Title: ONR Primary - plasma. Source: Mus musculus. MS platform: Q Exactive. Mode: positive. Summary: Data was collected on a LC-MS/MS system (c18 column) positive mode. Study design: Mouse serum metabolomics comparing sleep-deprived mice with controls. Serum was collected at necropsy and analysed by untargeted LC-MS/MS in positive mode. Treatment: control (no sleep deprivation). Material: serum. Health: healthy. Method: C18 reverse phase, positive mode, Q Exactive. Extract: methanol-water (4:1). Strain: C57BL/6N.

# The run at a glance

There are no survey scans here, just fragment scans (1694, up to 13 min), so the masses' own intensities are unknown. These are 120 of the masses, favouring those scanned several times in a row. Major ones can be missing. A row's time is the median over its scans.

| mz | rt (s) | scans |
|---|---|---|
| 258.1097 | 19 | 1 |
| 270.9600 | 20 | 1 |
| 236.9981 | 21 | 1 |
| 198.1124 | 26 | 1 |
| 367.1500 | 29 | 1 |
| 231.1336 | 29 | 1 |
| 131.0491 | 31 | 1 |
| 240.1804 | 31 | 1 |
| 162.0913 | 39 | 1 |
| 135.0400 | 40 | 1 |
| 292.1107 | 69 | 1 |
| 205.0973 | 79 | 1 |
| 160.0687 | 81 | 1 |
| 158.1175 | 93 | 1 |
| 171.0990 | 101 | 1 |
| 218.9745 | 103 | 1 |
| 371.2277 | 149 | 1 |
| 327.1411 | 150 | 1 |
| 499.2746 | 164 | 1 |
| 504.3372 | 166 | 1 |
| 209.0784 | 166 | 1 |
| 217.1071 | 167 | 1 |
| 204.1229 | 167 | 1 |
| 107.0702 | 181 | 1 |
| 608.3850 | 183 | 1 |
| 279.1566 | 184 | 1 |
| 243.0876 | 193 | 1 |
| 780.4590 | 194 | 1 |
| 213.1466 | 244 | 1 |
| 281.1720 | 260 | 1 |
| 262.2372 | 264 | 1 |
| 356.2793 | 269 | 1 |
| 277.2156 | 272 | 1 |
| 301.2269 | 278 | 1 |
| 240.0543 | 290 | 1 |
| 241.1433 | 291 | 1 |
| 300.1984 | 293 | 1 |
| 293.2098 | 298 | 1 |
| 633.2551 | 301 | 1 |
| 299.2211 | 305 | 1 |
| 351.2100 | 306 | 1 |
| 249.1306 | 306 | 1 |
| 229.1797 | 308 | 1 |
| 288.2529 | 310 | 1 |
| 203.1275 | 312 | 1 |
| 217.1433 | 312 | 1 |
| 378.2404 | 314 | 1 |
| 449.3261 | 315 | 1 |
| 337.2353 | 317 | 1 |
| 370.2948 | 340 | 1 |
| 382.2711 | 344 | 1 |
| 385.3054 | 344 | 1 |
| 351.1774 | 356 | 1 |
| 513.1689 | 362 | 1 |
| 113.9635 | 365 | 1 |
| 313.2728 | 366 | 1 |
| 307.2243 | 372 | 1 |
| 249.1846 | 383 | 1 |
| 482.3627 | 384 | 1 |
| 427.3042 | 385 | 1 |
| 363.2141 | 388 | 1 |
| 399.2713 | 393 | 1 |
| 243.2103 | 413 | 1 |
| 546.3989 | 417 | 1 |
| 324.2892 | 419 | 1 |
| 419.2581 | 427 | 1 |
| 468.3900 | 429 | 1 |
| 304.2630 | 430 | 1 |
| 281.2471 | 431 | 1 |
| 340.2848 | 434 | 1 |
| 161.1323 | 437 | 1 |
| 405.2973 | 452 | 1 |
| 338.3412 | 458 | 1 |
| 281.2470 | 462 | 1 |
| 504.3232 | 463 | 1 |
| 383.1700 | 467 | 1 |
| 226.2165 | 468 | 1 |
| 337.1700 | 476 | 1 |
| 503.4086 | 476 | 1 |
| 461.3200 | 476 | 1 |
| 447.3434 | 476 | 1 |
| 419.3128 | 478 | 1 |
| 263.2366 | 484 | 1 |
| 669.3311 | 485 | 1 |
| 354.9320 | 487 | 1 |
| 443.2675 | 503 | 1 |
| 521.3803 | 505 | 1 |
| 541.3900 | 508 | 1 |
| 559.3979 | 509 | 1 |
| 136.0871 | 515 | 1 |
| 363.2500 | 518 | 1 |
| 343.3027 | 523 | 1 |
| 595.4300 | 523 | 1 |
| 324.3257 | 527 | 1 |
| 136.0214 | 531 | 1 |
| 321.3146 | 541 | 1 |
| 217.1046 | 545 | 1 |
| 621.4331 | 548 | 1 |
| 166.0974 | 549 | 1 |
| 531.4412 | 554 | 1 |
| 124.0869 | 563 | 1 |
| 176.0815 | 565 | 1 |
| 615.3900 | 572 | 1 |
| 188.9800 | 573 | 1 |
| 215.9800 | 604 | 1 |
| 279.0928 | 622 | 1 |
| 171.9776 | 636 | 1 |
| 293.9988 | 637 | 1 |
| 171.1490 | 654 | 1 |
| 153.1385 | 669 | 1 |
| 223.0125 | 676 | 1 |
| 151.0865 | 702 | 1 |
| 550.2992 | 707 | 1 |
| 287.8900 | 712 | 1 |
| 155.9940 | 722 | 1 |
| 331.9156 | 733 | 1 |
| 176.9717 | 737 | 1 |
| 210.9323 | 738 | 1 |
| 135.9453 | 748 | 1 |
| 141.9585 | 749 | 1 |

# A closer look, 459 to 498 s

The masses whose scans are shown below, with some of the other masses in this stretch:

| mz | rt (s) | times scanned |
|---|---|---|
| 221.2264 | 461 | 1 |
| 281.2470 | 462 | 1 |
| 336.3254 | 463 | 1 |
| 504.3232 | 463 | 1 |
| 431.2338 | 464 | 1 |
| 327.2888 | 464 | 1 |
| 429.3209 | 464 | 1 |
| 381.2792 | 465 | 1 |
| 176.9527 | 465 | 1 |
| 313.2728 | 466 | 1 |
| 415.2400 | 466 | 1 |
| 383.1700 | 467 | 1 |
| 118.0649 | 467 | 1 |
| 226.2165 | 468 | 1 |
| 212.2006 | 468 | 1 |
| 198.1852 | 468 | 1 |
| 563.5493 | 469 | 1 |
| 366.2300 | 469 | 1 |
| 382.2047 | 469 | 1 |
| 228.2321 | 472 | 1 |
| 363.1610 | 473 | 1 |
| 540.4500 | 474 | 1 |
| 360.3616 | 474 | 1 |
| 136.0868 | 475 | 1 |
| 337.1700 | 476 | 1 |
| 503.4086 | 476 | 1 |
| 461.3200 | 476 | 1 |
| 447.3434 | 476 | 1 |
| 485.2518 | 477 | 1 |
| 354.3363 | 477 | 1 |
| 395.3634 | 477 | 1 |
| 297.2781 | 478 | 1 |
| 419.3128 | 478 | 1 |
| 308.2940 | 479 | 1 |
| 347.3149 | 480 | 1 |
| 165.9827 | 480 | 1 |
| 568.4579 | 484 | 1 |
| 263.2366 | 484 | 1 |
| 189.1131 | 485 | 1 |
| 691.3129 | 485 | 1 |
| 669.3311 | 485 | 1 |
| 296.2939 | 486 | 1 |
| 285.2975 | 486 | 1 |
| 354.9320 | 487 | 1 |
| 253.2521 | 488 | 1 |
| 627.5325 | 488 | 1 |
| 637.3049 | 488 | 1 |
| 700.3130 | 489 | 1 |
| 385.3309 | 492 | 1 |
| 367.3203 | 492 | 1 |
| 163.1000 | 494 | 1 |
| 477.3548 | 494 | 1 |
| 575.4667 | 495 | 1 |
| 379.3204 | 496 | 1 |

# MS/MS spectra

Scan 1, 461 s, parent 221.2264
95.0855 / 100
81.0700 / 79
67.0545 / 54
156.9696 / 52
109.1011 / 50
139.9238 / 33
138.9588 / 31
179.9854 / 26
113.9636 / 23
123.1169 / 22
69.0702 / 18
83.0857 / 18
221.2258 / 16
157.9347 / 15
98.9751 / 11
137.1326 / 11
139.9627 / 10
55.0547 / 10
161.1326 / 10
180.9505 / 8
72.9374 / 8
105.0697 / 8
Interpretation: Ion formula C16H29+; adduct and structure open.
Fragment ions:
- 55.0547 = C4H7+ (loss of C12H22)
- 67.0545 = C5H7+ (loss of C11H22)
- 69.0702 = C5H9+ (loss of C11H20)
- 81.0700 = C6H9+ (loss of C10H20)
- 83.0857 = C6H11+ (loss of C10H18)
- 95.0855 = C7H11+ (loss of C9H18)
- 109.1011 = C8H13+ (loss of C8H16)
- 123.1169 = C9H15+ (loss of C7H14)
- 137.1326 = C10H17+ (loss of C6H12)
- 221.2258 = C16H29+ (precursor)

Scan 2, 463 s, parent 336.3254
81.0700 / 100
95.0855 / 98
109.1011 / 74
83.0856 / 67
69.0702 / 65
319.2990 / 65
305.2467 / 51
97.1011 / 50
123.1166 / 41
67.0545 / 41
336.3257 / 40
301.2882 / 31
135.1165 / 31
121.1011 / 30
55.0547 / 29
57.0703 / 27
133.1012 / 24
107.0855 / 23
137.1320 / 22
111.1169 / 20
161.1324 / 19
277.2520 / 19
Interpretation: Ion formula C22H42NO+; adduct and structure open.
Fragment ions:
- 55.0547 = C4H7+
- 57.0703 = C4H9+
- 67.0545 = C5H7+
- 69.0702 = C5H9+
- 81.0700 = C6H9+
- 83.0856 = C6H11+
- 95.0855 = C7H11+
- 97.1011 = C7H13+
- 107.0855 = C8H11+
- 109.1011 = C8H13+
- 111.1169 = C8H15+
- 121.1011 = C9H13+
- 123.1166 = C9H15+
- 133.1012 = C10H13+
- 135.1165 = C10H15+
- 137.1320 = C10H17+ (loss of C12H25NO)
- 161.1324 = C12H17+
- 277.2520 = C19H33O+ (loss of C3H9N)
- 301.2882 = C22H37+ (loss of H2O + NH3)
- 319.2990 = C22H39O+ (loss of NH3)
- 336.3257 = C22H42NO+ (precursor)

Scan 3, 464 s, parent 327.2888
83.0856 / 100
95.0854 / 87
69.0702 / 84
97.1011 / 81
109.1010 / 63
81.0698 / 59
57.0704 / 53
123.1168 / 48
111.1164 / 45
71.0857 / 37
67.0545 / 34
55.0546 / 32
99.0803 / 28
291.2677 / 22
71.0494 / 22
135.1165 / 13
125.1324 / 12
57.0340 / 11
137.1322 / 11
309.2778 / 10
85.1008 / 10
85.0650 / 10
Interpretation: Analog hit: MG 18:1 | [M+H-H2O]+ | delta -12.0000 | -C. That gives C20H39O3+. The link is tentative.
Fragment ions:
- 55.0546 = C4H7+
- 57.0340 = C3H5O+
- 57.0704 = C4H9+
- 67.0545 = C5H7+
- 69.0702 = C5H9+
- 71.0494 = C4H7O+
- 71.0857 = C5H11+
- 81.0698 = C6H9+
- 83.0856 = C6H11+
- 85.0650 = C5H9O+
- 85.1008 = C6H13+
- 95.0854 = C7H11+
- 97.1011 = C7H13+
- 99.0803 = C6H11O+
- 109.1010 = C8H13+
- 111.1164 = C8H15+
- 123.1168 = C9H15+
- 125.1324 = C9H17+
- 135.1165 = C10H15+
- 137.1322 = C10H17+ (loss of C10H22O3)
- 309.2778 = C20H37O2+ (loss of H2O)

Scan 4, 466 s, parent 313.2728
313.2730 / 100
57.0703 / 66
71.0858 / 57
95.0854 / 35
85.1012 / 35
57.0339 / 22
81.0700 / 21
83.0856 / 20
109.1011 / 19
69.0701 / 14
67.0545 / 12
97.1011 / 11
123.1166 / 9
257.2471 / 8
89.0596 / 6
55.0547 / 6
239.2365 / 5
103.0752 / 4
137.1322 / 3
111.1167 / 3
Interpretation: Ion formula C19H37O3+; adduct and structure open.
Fragment ions:
- 55.0547 = C4H7+
- 57.0339 = C3H5O+
- 57.0703 = C4H9+
- 67.0545 = C5H7+
- 69.0701 = C5H9+
- 71.0858 = C5H11+
- 81.0700 = C6H9+
- 83.0856 = C6H11+
- 85.1012 = C6H13+
- 95.0854 = C7H11+
- 97.1011 = C7H13+
- 103.0752 = C5H11O2+
- 109.1011 = C8H13+
- 111.1167 = C8H15+
- 123.1166 = C9H15+ (loss of C10H22O3)
- 137.1322 = C10H17+ (loss of C9H20O3)
- 239.2365 = C16H31O+ (loss of C3H6O2)
- 257.2471 = C16H33O2+ (loss of C3H4O)
- 313.2730 = C19H37O3+ (precursor)

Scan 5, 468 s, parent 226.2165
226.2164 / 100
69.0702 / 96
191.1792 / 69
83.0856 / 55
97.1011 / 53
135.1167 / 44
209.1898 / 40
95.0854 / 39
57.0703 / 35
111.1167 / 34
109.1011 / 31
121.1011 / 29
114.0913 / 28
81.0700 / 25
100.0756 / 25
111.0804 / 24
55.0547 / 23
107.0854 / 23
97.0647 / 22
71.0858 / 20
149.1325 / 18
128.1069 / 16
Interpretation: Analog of FA 18:1 amide; mass difference -56.0626, -C4H8. Likely C14H27NO, observed as [M+H]+. Probably C4H8 fewer (shorter chain); the site is not known.
Fragment ions:
- 55.0547 = C4H7+ (loss of C10H21NO)
- 57.0703 = C4H9+ (loss of C10H19NO)
- 69.0702 = C5H9+ (loss of C9H19NO)
- 71.0858 = C5H11+ (loss of C9H17NO)
- 81.0700 = C6H9+ (loss of C8H19NO)
- 83.0856 = C6H11+ (loss of C8H17NO)
- 95.0854 = C7H11+ (loss of C7H17NO)
- 97.0647 = C6H9O+ (loss of C8H19N)
- 97.1011 = C7H13+ (loss of C7H15NO)
- 100.0756 = C5H10NO+ (loss of C9H18)
- 107.0854 = C8H11+
- 109.1011 = C8H13+ (loss of C6H15NO)
- 111.0804 = C7H11O+ (loss of C7H17N)
- 111.1167 = C8H15+ (loss of C6H13NO)
- 114.0913 = C6H12NO+ (loss of C8H16)
- 121.1011 = C9H13+
- 128.1069 = C7H14NO+ (loss of C7H14)
- 149.1325 = C11H17+
- 191.1792 = C14H23+ (loss of H2O + NH3)
- 209.1898 = C14H25O+ (loss of NH3)
- 226.2164 = C14H28NO+ (precursor)

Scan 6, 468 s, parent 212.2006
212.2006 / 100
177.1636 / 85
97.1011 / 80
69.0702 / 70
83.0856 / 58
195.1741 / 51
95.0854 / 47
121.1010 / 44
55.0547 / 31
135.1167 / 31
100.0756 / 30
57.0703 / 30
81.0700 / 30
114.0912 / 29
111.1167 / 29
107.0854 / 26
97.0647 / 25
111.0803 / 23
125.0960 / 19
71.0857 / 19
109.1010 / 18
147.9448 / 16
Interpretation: Ion formula C13H26NO+; adduct and structure open.
Fragment ions:
- 55.0547 = C4H7+ (loss of C9H19NO)
- 57.0703 = C4H9+ (loss of C9H17NO)
- 69.0702 = C5H9+ (loss of C8H17NO)
- 71.0857 = C5H11+ (loss of C8H15NO)
- 81.0700 = C6H9+ (loss of C7H17NO)
- 83.0856 = C6H11+ (loss of C7H15NO)
- 95.0854 = C7H11+ (loss of C6H15NO)
- 97.0647 = C6H9O+ (loss of C7H17N)
- 97.1011 = C7H13+ (loss of C6H13NO)
- 100.0756 = C5H10NO+ (loss of C8H16)
- 107.0854 = C8H11+
- 109.1010 = C8H13+ (loss of C5H13NO)
- 111.0803 = C7H11O+ (loss of C6H15N)
- 111.1167 = C8H15+ (loss of C5H11NO)
- 114.0912 = C6H12NO+ (loss of C7H14)
- 125.0960 = C8H13O+ (loss of C5H13N)
- 135.1167 = C10H15+
- 177.1636 = C13H21+ (loss of H2O + NH3)
- 195.1741 = C13H23O+ (loss of NH3)
- 212.2006 = C13H26NO+ (precursor)

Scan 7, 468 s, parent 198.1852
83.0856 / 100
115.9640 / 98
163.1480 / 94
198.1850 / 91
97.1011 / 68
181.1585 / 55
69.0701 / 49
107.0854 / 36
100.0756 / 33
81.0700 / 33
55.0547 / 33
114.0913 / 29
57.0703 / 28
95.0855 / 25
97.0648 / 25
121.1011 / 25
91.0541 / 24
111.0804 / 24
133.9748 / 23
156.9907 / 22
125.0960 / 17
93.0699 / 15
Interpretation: Ion formula C12H24NO+; adduct and structure open. Class: Fatty Acyls.
Fragment ions:
- 55.0547 = C4H7+ (loss of C8H17NO)
- 57.0703 = C4H9+ (loss of C8H15NO)
- 69.0701 = C5H9+ (loss of C7H15NO)
- 81.0700 = C6H9+ (loss of C6H15NO)
- 83.0856 = C6H11+ (loss of C6H13NO)
- 91.0541 = C7H7+
- 93.0699 = C7H9+
- 95.0855 = C7H11+ (loss of C5H13NO)
- 97.0648 = C6H9O+ (loss of C6H15N)
- 97.1011 = C7H13+ (loss of C5H11NO)
- 100.0756 = C5H10NO+ (loss of C7H14)
- 107.0854 = C8H11+
- 111.0804 = C7H11O+ (loss of C5H13N)
- 114.0913 = C6H12NO+ (loss of C6H12)
- 121.1011 = C9H13+
- 125.0960 = C8H13O+ (loss of C4H11N)
- 163.1480 = C12H19+ (loss of H2O + NH3)
- 181.1585 = C12H21O+ (loss of NH3)
- 198.1850 = C12H24NO+ (precursor)
Structure candidates for C12H25NO2 [M+H-H2O]+, most likely first:
- 0.07 3-hydroxydodecanamide, CCCCCCCCCC(O)CC(N)=O
- 0.03 CCCCCCC(O)CCCCC(N)=O (in silico)
- 0.90 something else

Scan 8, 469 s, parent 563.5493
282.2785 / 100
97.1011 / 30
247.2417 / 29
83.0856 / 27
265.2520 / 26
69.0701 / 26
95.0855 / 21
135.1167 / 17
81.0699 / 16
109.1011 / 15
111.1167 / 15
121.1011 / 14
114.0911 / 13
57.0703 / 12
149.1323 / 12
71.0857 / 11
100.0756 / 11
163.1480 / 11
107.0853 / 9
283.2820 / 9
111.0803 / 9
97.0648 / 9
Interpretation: Ion formula C36H71N2O2+; adduct and structure open.
Fragment ions:
- 57.0703 = C4H9+
- 69.0701 = C5H9+
- 71.0857 = C5H11+
- 81.0699 = C6H9+
- 83.0856 = C6H11+
- 95.0855 = C7H11+
- 97.0648 = C6H9O+
- 97.1011 = C7H13+
- 100.0756 = C5H10NO+
- 107.0853 = C8H11+
- 109.1011 = C8H13+
- 111.0803 = C7H11O+
- 111.1167 = C8H15+
- 114.0911 = C6H12NO+
- 121.1011 = C9H13+
- 135.1167 = C10H15+
- 149.1323 = C11H17+
- 163.1480 = C12H19+
- 247.2417 = C18H31+
- 265.2520 = C18H33O+
- 282.2785 = C18H36NO+

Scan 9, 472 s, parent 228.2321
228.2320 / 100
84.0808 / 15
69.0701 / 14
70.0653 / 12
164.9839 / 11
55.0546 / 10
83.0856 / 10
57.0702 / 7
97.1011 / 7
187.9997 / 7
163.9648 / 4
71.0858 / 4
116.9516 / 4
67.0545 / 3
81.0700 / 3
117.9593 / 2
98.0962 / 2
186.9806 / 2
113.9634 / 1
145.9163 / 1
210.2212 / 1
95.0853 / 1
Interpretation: Ion C14H30NO+, likely [M+H]+ of C14H29NO; structure open.
Fragment ions:
- 55.0546 = C4H7+ (loss of C10H23NO)
- 57.0702 = C4H9+ (loss of C10H21NO)
- 67.0545 = C5H7+
- 69.0701 = C5H9+ (loss of C9H21NO)
- 70.0653 = C4H8N+ (loss of C10H22O)
- 71.0858 = C5H11+ (loss of C9H19NO)
- 81.0700 = C6H9+
- 83.0856 = C6H11+ (loss of C8H19NO)
- 84.0808 = C5H10N+ (loss of C9H20O)
- 95.0853 = C7H11+
- 97.1011 = C7H13+ (loss of C7H17NO)
- 98.0962 = C6H12N+ (loss of C8H18O)
- 210.2212 = C14H28N+ (loss of H2O)
- 228.2320 = C14H30NO+ (precursor)
Structure candidates for C14H29NO [M+H]+, most likely first:
- 0.12 N-tetradecylidenehydroxylamine, CCCCCCCCCCCCCC=NO
- 0.88 something else

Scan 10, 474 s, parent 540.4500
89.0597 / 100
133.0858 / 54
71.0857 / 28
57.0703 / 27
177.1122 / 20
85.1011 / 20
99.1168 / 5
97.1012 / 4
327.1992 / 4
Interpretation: Ion C28H62NO8+, likely [M+NH4]+ of C28H58O8; structure open. Class: Organooxygen compounds.
Fragment ions:
- 57.0703 = C4H9+
- 71.0857 = C5H11+
- 85.1011 = C6H13+
- 97.1012 = C7H13+
- 99.1168 = C7H15+
Structure candidates for C28H58O8 [M+NH4]+, most likely first:
- 0.48 CCCCCCCCCCCCCCOCCOCCOCCOCCOCCOCCOCCO
- 0.52 something else

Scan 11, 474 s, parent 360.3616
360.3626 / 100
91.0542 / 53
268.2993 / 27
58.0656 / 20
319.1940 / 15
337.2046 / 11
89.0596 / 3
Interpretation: [M]+ of C25H46N: Cetalkonium, CCCCCCCCCCCCCCCC[N+](C)(C)Cc1ccccc1, or an isomer much like it. Class: Benzene and substituted derivatives.
Fragment ions:
- 58.0656 = C3H8N+
- 91.0542 = C7H7+
- 268.2993 = C18H38N+ (loss of C7H8)
- 360.3626 = C25H46N+ (precursor)

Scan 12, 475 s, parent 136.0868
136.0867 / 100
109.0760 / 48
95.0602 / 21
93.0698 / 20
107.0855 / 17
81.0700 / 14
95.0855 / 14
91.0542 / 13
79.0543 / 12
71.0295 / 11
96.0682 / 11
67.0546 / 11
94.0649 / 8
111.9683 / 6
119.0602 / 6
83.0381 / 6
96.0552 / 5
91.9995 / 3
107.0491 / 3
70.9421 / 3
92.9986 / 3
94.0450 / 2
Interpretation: Ion formula C7H10N3+; adduct and structure open.
Fragment ions:
- 67.0546 = C5H7+ (loss of C2H3N3)
- 79.0543 = C6H7+ (loss of CH3N3)
- 81.0700 = C6H9+ (loss of CHN3)
- 94.0649 = C6H8N+ (loss of CH2N2)
- 95.0602 = C5H7N2+ (loss of C2H3N)
- 96.0552 = C4H6N3+ (loss of C3H4)
- 109.0760 = C6H9N2+ (loss of HCN)
- 119.0602 = C7H7N2+ (loss of NH3)
- 136.0867 = C7H10N3+ (precursor)

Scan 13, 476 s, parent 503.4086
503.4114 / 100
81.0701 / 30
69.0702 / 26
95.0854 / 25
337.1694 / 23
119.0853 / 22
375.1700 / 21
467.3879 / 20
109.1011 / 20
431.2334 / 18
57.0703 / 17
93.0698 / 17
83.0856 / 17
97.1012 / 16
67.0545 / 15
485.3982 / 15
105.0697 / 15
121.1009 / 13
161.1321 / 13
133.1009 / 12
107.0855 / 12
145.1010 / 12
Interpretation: Ion formula probably C32H55O4+.
Fragment ions:
- 57.0703 = C4H9+
- 67.0545 = C5H7+
- 69.0702 = C5H9+
- 81.0701 = C6H9+
- 83.0856 = C6H11+
- 93.0698 = C7H9+
- 95.0854 = C7H11+
- 97.1012 = C7H13+
- 105.0697 = C8H9+
- 107.0855 = C8H11+
- 109.1011 = C8H13+
- 119.0853 = C9H11+
- 121.1009 = C9H13+
- 133.1009 = C10H13+
- 145.1010 = C11H13+
- 161.1321 = C12H17+
- 467.3879 = C32H51O2+ (loss of 2 H2O)
- 485.3982 = C32H53O3+ (loss of H2O)
- 503.4114 = C32H55O4+ (precursor)

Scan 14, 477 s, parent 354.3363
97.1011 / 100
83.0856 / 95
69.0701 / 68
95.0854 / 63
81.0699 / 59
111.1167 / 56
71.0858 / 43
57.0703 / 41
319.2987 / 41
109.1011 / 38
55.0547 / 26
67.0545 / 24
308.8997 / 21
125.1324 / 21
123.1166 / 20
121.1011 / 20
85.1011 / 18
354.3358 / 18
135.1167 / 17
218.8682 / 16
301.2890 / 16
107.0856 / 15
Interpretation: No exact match. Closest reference: FA 22:1 amide ([M+H]+ 338.3417), shifted by +15.9949 (+O). Ion C22H44NO2+, neutral C22H43NO2. The formula is firmer than the structure.
Fragment ions:
- 55.0547 = C4H7+
- 57.0703 = C4H9+
- 67.0545 = C5H7+
- 69.0701 = C5H9+
- 71.0858 = C5H11+
- 81.0699 = C6H9+
- 83.0856 = C6H11+
- 85.1011 = C6H13+
- 95.0854 = C7H11+
- 97.1011 = C7H13+
- 107.0856 = C8H11+
- 109.1011 = C8H13+
- 111.1167 = C8H15+
- 121.1011 = C9H13+
- 123.1166 = C9H15+
- 125.1324 = C9H17+
- 135.1167 = C10H15+
- 319.2987 = C22H39O+ (loss of H2O + NH3)
- 354.3358 = C22H44NO2+ (precursor)

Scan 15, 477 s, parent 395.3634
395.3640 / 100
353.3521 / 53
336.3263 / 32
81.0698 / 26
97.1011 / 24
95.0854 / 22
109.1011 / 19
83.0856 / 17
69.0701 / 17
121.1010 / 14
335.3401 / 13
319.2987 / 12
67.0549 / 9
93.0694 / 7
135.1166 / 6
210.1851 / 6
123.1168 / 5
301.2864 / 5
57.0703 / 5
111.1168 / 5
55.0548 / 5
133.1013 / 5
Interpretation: Ion formula probably C24H47N2O2+.
Fragment ions:
- 55.0548 = C4H7+
- 57.0703 = C4H9+
- 67.0549 = C5H7+
- 69.0701 = C5H9+
- 81.0698 = C6H9+
- 83.0856 = C6H11+
- 93.0694 = C7H9+
- 95.0854 = C7H11+
- 97.1011 = C7H13+
- 109.1011 = C8H13+
- 111.1168 = C8H15+
- 121.1010 = C9H13+
- 123.1168 = C9H15+
- 133.1013 = C10H13+
- 135.1166 = C10H15+
- 210.1851 = C13H24NO+ (loss of C11H23NO)
- 319.2987 = C22H39O+ (loss of C2H8N2O)
- 336.3263 = C22H42NO+ (loss of C2H5NO)
- 353.3521 = C22H45N2O+ (loss of C2H2O)
- 395.3640 = C24H47N2O2+ (precursor)

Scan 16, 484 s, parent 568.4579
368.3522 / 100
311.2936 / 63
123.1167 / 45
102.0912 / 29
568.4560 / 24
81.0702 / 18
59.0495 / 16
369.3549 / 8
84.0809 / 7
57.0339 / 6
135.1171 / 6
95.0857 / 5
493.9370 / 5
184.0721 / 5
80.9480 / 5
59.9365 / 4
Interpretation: Ion C33H62NO6+, likely [M+H]+ of C33H61NO6; structure open. Class: Fatty Acyls.
Fragment ions:
- 57.0339 = C3H5O+
- 59.0495 = C3H7O+
- 81.0702 = C6H9+
- 84.0809 = C5H10N+
- 95.0857 = C7H11+
- 102.0912 = C5H12NO+
- 123.1167 = C9H15+
- 135.1171 = C10H15+
- 311.2936 = C20H39O2+
- 368.3522 = C23H46NO2+
- 568.4560 = C33H62NO6+ (precursor)
Structure candidates for C33H61NO6 [M+H]+, most likely first:
- 0.22 CCCCCCCCCCCCCCCCCC(=O)OCCN1C(C)(C)CC(OC(=O)CCC(=O)O)CC1(C)C (in silico)
- 0.78 something else

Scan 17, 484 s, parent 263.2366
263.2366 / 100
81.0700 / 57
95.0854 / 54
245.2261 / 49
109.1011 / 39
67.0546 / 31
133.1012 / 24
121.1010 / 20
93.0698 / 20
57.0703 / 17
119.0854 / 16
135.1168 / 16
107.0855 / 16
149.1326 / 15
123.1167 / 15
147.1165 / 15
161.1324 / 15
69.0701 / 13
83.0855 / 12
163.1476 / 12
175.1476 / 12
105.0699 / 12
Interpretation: Ion formula C18H31O+; adduct and structure open.
Fragment ions:
- 57.0703 = C4H9+
- 67.0546 = C5H7+ (loss of C13H24O)
- 69.0701 = C5H9+ (loss of C13H22O)
- 81.0700 = C6H9+ (loss of C12H22O)
- 83.0855 = C6H11+ (loss of C12H20O)
- 93.0698 = C7H9+ (loss of C11H22O)
- 95.0854 = C7H11+ (loss of C11H20O)
- 105.0699 = C8H9+ (loss of C10H22O)
- 107.0855 = C8H11+ (loss of C10H20O)
- 109.1011 = C8H13+ (loss of C10H18O)
- 119.0854 = C9H11+ (loss of C9H20O)
- 121.1010 = C9H13+ (loss of C9H18O)
- 123.1167 = C9H15+ (loss of C9H16O)
- 133.1012 = C10H13+ (loss of C8H18O)
- 135.1168 = C10H15+ (loss of C8H16O)
- 147.1165 = C11H15+ (loss of C7H16O)
- 149.1326 = C11H17+ (loss of C7H14O)
- 161.1324 = C12H17+ (loss of C6H14O)
- 163.1476 = C12H19+ (loss of C6H12O)
- 175.1476 = C13H19+ (loss of C5H12O)
- 245.2261 = C18H29+ (loss of H2O)
- 263.2366 = C18H31O+ (precursor)

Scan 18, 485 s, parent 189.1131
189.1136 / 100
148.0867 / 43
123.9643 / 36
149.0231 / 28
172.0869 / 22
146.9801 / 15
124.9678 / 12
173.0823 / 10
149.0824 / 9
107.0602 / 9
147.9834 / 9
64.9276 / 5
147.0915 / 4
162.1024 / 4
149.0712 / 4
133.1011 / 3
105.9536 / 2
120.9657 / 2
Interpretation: Ion formula C10H13N4+; adduct and structure open. Possibly formed in the source.

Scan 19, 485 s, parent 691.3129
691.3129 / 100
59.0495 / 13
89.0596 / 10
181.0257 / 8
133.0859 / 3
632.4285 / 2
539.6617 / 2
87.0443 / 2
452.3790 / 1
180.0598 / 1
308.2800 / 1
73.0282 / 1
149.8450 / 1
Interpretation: Ion C34H54NaO9P2+, likely [M+Na]+ of C34H54O9P2; structure open. Another ion of the same compound would help confirm this.
Fragment ions:
- 59.0495 = C3H7O+
- 73.0282 = C3H5O2+
- 87.0443 = C4H7O2+
- 691.3129 = C34H54NaO9P2+ (precursor)

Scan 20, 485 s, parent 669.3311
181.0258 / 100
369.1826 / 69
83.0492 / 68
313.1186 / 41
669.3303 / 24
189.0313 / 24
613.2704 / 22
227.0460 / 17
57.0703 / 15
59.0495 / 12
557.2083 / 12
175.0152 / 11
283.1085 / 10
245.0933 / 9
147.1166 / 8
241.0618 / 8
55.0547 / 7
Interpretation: Elutes with scan 19, and the two masses fit one molecule, C34H54O9P2, as [M+Na]+ there and [M+H]+ here. That would make the ion C34H55O9P2+.
Fragment ions:
- 55.0547 = C4H7+
- 57.0703 = C4H9+
- 59.0495 = C3H7O+
- 83.0492 = C5H7O+
- 147.1166 = C11H15+
- 175.0152 = C6H8O4P+
- 181.0258 = C5H10O5P+
- 189.0313 = C7H10O4P+
- 227.0460 = C10H12O4P+
- 241.0618 = C11H14O4P+
- 245.0933 = C11H18O4P+
- 283.1085 = C14H20O4P+
- 313.1186 = C15H22O5P+
- 369.1826 = C19H30O5P+
- 557.2083 = C26H39O9P2+ (loss of C8H16)
- 613.2704 = C30H47O9P2+ (loss of C4H8)
- 669.3303 = C34H55O9P2+ (precursor)
Structure candidates for C34H54O9P2 [M+H]+, most likely first:
- 0.19 COP(=O)(OCC1(CO)COP(=O)(Oc2ccc(C(C)(C)C)cc2C(C)(C)C)OC1)Oc1ccc(C(C)(C)C)cc1C(C)(C)C (in silico)
- 0.81 something else

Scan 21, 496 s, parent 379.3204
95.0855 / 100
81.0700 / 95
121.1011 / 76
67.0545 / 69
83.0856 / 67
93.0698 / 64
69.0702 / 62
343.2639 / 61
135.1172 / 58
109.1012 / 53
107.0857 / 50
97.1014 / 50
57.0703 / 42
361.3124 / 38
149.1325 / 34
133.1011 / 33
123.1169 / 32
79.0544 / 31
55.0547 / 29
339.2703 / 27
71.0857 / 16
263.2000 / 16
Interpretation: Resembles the [M+H-H2O]+ spectrum of MG 16:1 (m/z 311.2581); the precursor differs by +C5H8. That gives C24H43O3+. The formula is firmer than the structure.
Fragment ions:
- 55.0547 = C4H7+
- 57.0703 = C4H9+
- 67.0545 = C5H7+
- 69.0702 = C5H9+
- 71.0857 = C5H11+
- 79.0544 = C6H7+
- 81.0700 = C6H9+
- 83.0856 = C6H11+
- 93.0698 = C7H9+
- 95.0855 = C7H11+
- 97.1014 = C7H13+
- 107.0857 = C8H11+
- 109.1012 = C8H13+
- 121.1011 = C9H13+
- 123.1169 = C9H15+
- 135.1172 = C10H15+
- 149.1325 = C11H17+

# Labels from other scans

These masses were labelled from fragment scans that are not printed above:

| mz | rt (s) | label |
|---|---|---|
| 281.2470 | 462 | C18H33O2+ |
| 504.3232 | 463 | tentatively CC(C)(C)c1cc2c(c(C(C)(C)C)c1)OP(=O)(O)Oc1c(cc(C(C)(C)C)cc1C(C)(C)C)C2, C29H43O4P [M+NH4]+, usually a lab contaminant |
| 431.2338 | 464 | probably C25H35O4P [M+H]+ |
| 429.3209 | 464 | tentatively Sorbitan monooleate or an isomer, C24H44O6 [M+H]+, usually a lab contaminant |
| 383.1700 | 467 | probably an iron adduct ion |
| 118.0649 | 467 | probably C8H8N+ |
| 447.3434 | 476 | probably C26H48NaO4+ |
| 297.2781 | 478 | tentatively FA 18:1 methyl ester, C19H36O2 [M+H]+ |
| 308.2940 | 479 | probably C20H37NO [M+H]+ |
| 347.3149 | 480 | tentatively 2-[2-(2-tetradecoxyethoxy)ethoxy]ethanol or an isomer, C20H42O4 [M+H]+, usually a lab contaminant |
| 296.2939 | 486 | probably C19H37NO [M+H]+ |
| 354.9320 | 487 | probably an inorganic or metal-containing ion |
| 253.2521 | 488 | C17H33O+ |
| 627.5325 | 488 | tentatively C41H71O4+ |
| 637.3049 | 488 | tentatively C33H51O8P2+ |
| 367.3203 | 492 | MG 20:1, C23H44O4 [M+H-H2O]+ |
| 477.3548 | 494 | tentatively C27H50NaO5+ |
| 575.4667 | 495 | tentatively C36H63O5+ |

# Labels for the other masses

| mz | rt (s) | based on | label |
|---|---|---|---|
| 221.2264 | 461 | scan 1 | C16H29+ |
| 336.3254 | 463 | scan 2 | C22H42NO+ |
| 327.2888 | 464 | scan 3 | C20H39O3+ |
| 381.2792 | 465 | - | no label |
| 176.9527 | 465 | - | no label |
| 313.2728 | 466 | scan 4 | C19H37O3+ |
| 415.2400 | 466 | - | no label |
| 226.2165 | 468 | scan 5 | probably C14H27NO [M+H]+ |
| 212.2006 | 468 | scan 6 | C13H26NO+ |
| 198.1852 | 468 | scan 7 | C12H24NO+ |
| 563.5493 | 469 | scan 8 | C36H71N2O2+ |
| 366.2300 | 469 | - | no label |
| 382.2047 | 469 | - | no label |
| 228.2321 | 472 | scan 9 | probably C14H29NO [M+H]+ |
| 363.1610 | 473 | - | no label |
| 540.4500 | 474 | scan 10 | probably C28H58O8 [M+NH4]+ |
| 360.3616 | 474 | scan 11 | Cetalkonium or an isomer, C25H46N [M]+, usually a lab contaminant |
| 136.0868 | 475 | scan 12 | C7H10N3+ |
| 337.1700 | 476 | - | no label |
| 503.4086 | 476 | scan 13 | tentatively C32H55O4+ |
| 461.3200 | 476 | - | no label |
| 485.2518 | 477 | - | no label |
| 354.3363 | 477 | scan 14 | probably C22H43NO2 [M+H]+ |
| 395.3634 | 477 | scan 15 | tentatively C24H47N2O2+ |
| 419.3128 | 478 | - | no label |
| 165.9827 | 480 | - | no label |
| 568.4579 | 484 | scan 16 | probably C33H61NO6 [M+H]+ |
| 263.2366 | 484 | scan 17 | C18H31O+ |
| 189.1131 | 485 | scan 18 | probably C10H13N4+ |
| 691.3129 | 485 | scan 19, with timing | probably [M+Na]+ of the molecule that gives 669.3311 (C34H54O9P2) |
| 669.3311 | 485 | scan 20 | probably C34H54O9P2 [M+H]+ |
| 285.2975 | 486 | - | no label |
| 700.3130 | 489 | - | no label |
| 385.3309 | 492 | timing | probably [M+H]+ of the molecule that gives 367.3203 (MG 20:1) |
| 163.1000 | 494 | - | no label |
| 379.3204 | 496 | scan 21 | C24H43O3+ |

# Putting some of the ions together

- At 485 s, 2 masses probably come from one molecule, C34H54O9P2: 669.3311 [M+H]+ and 691.3129 [M+Na]+.
- At 492 s, 2 masses probably come from one molecule, MG 20:1 (C23H44O4): 367.3203 [M+H-H2O]+ and 385.3309 [M+H]+.